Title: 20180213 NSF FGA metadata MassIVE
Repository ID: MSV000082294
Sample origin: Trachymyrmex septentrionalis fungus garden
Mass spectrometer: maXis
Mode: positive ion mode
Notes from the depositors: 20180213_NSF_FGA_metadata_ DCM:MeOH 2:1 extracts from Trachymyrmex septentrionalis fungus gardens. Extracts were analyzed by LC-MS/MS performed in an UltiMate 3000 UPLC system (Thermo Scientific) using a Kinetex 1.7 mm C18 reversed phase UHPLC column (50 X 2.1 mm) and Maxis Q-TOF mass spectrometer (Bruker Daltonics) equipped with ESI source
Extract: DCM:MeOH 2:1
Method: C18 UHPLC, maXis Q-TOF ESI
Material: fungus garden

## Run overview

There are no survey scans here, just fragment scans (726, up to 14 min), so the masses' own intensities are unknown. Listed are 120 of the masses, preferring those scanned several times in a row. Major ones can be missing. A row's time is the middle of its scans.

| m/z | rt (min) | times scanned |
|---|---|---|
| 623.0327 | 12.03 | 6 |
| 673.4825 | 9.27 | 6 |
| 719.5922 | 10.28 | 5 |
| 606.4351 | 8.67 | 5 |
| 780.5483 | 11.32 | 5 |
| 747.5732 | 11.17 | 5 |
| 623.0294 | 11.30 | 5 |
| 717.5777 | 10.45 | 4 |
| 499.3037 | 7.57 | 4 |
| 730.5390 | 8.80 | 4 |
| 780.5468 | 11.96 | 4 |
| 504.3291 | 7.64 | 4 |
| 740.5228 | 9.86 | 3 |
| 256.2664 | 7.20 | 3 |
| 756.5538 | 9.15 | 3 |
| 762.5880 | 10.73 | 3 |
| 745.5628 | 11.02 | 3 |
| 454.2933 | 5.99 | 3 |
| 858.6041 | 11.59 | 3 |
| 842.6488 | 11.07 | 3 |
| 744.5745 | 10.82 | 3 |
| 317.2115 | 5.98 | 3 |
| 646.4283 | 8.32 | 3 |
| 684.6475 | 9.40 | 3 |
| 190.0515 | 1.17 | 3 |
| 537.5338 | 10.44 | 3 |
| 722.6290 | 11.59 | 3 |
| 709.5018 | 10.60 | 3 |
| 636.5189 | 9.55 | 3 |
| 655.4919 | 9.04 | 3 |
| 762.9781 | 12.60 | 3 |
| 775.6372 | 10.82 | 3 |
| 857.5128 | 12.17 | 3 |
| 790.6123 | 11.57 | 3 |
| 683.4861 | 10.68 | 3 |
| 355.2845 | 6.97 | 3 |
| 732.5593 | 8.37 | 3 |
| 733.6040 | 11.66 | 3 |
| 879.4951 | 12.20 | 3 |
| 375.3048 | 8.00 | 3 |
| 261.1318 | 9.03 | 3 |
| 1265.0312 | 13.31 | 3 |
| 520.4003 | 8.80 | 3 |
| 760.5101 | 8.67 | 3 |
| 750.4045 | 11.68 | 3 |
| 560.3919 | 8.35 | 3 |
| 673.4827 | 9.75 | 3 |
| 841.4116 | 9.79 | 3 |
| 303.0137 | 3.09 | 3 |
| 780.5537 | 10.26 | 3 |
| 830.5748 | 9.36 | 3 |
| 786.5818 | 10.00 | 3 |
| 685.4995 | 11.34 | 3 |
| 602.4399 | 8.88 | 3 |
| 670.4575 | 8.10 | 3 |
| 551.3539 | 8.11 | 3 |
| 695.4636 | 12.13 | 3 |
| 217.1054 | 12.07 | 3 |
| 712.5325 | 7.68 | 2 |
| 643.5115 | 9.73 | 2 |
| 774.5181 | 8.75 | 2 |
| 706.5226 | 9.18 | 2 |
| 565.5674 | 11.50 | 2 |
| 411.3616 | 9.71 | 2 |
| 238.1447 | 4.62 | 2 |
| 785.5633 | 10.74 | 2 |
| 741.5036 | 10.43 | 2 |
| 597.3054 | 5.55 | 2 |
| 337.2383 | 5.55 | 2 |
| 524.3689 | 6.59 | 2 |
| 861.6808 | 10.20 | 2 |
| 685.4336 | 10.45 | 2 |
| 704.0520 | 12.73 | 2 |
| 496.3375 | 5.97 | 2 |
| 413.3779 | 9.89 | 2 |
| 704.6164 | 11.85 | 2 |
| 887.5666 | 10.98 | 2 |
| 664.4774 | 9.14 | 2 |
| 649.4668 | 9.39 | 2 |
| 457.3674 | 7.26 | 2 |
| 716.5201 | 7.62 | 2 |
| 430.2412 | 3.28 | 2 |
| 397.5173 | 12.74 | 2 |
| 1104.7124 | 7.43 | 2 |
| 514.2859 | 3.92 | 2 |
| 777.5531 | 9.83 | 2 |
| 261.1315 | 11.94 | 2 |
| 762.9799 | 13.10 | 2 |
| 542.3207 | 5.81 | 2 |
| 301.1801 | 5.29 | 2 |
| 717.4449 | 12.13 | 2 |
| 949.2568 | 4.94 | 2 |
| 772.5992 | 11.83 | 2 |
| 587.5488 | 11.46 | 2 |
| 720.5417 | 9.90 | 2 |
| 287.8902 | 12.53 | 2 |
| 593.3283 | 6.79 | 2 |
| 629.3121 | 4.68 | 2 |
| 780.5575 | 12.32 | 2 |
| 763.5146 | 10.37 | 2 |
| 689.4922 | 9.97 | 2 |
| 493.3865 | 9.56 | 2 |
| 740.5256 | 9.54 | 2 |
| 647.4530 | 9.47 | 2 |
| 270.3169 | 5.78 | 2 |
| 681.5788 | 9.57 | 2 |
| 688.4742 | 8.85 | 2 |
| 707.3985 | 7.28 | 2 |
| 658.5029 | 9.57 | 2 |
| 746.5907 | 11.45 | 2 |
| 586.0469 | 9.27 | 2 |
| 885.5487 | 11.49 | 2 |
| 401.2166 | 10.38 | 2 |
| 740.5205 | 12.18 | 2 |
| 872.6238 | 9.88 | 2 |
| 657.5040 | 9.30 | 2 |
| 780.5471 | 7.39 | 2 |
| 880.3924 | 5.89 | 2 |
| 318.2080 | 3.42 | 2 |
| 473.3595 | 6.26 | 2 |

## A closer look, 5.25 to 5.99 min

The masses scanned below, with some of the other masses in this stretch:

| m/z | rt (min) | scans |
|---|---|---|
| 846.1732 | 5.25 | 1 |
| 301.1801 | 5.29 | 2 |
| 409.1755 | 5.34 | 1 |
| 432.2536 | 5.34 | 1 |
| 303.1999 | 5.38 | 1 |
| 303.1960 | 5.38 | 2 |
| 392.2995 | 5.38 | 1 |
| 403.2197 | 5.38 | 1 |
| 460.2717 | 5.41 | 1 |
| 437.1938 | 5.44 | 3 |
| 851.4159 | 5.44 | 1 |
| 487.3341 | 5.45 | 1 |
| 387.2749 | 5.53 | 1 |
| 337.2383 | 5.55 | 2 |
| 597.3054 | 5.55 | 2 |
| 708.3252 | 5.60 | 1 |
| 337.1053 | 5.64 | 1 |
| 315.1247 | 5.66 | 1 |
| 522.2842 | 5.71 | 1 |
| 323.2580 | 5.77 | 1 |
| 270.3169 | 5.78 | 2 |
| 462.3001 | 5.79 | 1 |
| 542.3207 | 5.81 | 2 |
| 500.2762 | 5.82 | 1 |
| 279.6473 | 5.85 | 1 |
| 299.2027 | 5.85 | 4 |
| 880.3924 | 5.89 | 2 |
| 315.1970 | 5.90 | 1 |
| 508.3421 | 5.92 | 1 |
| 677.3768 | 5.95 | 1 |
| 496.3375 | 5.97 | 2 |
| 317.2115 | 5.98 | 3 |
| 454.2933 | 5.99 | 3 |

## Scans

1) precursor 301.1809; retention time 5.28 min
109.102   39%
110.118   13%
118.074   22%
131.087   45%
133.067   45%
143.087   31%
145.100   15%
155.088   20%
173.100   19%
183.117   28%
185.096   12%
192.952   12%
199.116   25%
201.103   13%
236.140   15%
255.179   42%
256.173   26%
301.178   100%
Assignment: The ion is C19H25O3+. This scan alone may not settle the call.

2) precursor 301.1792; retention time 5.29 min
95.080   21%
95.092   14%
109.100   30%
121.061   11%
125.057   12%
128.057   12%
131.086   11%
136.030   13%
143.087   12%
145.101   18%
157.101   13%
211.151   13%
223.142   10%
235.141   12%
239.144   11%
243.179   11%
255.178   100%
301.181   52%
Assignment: Tentative composition C19H25O3+.

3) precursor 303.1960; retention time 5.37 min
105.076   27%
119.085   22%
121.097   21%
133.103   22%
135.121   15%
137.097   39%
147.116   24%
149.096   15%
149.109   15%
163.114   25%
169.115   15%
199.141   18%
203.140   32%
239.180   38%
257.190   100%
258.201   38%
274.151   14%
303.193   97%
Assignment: Tentative composition C19H27O3+. Much of the strong signal is not assigned to this ion.

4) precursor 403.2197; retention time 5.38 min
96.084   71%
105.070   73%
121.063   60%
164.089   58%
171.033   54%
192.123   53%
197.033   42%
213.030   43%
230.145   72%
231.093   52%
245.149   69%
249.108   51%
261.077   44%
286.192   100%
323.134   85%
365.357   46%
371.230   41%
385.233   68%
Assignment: Small ions: 105.070 C8H9+.

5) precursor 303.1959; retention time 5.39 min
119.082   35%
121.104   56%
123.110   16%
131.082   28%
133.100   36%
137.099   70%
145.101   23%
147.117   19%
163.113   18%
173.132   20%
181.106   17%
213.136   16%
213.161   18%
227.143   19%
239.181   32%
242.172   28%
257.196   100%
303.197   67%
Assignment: The ion is C19H27O3+. Much of the strong signal is not assigned to this ion.

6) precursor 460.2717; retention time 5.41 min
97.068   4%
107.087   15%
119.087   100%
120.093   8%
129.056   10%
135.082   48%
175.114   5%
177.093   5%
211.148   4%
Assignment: The ion is C26H38NO6+. This scan alone may not settle the call. Much of the strong signal is not assigned to this ion.

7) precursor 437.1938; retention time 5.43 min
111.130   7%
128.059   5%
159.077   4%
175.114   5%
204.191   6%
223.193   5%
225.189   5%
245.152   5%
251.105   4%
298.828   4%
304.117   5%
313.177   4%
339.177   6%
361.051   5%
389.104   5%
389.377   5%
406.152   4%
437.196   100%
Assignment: Tentative composition C24H30NaO6+. This ion alone may not settle the call.

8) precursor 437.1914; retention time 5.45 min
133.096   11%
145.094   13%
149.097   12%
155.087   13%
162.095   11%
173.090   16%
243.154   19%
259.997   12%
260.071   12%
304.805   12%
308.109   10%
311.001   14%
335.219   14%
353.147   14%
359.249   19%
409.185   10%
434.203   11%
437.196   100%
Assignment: Tentative composition C24H30NaO6+. This ion alone may not settle the call. Much of the strong signal is not assigned to this ion.

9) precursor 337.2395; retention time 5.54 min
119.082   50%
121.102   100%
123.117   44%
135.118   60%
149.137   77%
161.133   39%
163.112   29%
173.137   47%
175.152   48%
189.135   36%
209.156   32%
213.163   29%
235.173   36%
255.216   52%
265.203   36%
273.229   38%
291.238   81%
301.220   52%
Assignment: Tentative composition C20H33O4+. Much of the strong signal is not assigned to this ion.

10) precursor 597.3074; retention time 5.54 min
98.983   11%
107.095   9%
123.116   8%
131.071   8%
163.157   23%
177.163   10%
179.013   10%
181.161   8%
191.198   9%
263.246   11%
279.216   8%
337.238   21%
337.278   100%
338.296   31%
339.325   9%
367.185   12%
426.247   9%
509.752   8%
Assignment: Tentative composition C27H50O12P+. This scan alone may not settle the call.

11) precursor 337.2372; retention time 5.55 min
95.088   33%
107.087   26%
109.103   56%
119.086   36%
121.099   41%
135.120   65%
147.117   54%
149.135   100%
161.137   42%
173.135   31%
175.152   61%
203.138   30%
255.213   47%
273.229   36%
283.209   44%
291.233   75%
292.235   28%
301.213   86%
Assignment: Tentative composition C20H33O4+. This scan alone may not settle the call. Much of the strong signal is not assigned to this ion.

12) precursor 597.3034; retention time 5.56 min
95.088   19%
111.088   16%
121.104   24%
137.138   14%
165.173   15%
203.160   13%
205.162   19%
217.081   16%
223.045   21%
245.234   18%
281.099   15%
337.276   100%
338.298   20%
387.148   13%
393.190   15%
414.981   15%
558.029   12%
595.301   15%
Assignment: Tentative composition C27H50O12P+. Much of the strong signal is not assigned to this ion.

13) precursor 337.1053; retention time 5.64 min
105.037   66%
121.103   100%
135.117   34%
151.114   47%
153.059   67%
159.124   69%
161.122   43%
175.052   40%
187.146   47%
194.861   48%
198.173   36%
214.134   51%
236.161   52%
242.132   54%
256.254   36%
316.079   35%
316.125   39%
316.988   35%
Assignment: The ion is C18H18NaO5+. This ion alone may not settle the call.

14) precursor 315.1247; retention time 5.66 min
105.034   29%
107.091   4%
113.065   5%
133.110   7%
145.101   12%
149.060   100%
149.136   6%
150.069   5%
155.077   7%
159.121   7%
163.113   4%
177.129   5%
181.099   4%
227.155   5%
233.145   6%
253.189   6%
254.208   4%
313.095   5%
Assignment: Tentatively Diethylene glycol dibenzoate, O=C(OCCOCCOC(=O)c1ccccc1)c1ccccc1 or a related isomer (C18H18O5, [M+H]+).
Structure candidates for C18H18O5 [M+H]+, most likely first:
- Diethylene glycol dibenzoate, O=C(OCCOCCOC(=O)c1ccccc1)c1ccccc1: 0.43
- not listed: 0.57
Fragment ions:
- 105.034 C7H5O+
- 145.101 C11H13+
- 149.060 C9H9O2+

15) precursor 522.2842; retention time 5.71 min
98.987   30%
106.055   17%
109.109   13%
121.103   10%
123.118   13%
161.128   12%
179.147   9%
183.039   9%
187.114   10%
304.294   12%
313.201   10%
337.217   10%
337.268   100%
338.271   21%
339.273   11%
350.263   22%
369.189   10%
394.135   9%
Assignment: A weak lead: LPS 18:2, C24H44NO9P, [M+H]+.
Fragment ions:
- 313.201 C17H29O5+
- 337.217 C23H29O2+

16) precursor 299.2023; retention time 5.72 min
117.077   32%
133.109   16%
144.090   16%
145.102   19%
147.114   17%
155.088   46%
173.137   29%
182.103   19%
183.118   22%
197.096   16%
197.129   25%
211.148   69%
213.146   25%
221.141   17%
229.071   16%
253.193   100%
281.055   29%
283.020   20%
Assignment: Tentative composition C20H27O2+. Much of the strong signal is not assigned to this ion.

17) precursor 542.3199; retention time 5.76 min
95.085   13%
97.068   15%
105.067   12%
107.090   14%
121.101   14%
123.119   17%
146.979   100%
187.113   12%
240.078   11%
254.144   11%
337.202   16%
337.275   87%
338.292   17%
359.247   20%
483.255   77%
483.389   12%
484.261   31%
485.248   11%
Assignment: Tentative composition C26H50NNaO7P+.

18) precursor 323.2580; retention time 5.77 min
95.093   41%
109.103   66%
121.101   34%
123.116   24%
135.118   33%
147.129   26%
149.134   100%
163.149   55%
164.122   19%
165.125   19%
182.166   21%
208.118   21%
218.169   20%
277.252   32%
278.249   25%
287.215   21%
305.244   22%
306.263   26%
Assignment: The ion is C20H35O3+. Much of the strong signal is not assigned to this ion.

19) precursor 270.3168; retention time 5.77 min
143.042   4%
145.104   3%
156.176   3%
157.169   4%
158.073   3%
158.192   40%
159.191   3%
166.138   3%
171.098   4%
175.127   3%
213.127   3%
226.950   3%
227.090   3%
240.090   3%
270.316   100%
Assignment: The ion is C18H40N+. This scan alone may not settle the call.

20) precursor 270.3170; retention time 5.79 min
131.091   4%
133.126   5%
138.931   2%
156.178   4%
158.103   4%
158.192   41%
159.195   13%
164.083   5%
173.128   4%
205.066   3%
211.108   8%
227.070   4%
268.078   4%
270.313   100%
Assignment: The ion is C18H40N+. This scan alone may not settle the call.

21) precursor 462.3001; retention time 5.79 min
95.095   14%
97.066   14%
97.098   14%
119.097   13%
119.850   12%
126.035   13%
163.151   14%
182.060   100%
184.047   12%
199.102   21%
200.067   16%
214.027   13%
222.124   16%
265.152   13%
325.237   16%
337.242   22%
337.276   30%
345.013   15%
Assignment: Small ions: 97.066 C6H9O+.

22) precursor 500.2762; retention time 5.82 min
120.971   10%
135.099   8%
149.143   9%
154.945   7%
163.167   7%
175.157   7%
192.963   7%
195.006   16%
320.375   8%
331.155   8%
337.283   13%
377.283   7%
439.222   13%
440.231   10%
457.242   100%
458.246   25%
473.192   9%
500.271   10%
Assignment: Likely formula C28H33N7O2 ([M+H]+, ion C28H34N7O2+). Much of the strong signal is not assigned to this ion.

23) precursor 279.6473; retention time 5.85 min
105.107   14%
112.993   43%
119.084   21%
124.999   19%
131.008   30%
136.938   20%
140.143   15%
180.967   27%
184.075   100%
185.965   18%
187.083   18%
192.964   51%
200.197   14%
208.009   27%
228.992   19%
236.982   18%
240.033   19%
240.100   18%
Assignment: Unknown.

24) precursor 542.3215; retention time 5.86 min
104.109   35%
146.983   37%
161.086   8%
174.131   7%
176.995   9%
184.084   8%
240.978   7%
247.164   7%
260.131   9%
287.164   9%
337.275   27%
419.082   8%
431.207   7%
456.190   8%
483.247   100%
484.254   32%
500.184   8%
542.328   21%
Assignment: Tentative composition C28H49NO7P+. Likely class: Glycerophospholipids.
Fragment ions:
- 146.983 C4H4O4P+
- 176.995 C5H6O5P+
- 337.275 C21H37O3+
- 483.247 C25H40O7P+ (C3H9N lost)
- 542.328 C28H49NO7P+ (precursor)

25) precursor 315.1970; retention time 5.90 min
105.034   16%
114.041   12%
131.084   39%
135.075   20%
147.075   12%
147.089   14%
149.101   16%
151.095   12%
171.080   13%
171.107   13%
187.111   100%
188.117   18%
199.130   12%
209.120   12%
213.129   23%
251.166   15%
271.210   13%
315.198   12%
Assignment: Tentative composition C20H27O3+.

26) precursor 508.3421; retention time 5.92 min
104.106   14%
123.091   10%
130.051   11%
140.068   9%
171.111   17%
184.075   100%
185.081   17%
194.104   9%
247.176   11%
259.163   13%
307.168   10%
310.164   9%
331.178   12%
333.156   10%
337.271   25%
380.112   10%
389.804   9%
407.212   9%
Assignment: Small ions: 104.106 C5H14NO+.

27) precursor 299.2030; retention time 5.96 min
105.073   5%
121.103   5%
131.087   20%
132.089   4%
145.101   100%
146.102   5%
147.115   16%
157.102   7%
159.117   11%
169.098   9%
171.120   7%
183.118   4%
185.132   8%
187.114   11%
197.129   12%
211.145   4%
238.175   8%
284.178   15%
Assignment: Tentative formulas, best first: C17H31O2S+, score 0.14. Small ions: 159.117 C12H15+, 157.102 C12H13+.

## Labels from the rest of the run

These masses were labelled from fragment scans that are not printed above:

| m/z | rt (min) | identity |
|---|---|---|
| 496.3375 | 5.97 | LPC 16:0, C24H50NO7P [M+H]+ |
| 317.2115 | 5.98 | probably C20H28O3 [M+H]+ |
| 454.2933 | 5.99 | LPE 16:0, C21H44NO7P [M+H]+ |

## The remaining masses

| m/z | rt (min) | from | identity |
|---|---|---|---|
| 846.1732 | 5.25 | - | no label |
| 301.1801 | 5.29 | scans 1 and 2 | probably C19H25O3+ |
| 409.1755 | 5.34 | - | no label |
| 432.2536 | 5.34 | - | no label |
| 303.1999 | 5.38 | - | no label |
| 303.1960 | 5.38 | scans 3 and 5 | tentatively C19H27O3+ (the spectrum may be mixed) |
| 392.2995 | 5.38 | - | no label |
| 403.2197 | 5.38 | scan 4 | no label |
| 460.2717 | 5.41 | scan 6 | probably C26H38NO6+ (the spectrum may be mixed) |
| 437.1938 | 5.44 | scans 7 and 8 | tentatively C24H30NaO6+ |
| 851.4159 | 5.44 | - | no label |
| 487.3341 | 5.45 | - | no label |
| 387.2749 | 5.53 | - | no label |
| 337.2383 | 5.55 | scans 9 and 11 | tentatively C20H33O4+ (the spectrum may be mixed) |
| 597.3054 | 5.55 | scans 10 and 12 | tentatively C27H50O12P+ |
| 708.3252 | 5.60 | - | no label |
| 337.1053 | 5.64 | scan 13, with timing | probably [M+Na]+ of the molecule that gives 315.1247 (tentatively Diethylene glycol dibenzoate or an isomer), usually a lab contaminant |
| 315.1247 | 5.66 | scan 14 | tentatively Diethylene glycol dibenzoate or an isomer, C18H18O5 [M+H]+, usually a lab contaminant |
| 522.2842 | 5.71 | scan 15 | tentatively LPS 18:2, C24H44NO9P [M+H]+ |
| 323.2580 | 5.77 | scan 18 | probably C20H35O3+ (the spectrum may be mixed) |
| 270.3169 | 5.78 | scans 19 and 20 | probably C18H40N+ |
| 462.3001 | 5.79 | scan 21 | no label |
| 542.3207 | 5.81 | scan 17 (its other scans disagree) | tentatively C26H50NNaO7P+ |
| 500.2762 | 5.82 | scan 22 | probably C28H33N7O2 [M+H]+ (the spectrum may be mixed) |
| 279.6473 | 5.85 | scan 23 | no label |
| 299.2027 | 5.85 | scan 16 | tentatively C20H27O2+ (the spectrum may be mixed) |
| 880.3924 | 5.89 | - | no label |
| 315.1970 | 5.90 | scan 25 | tentatively C20H27O3+ |
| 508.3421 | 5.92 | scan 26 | no label |
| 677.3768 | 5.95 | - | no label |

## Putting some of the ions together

- At 5.66 min, 2 masses probably come from one molecule, tentatively Diethylene glycol dibenzoate or an isomer (C18H18O5), usually a lab contaminant: 315.1247 [M+H]+ and 337.1053 [M+Na]+.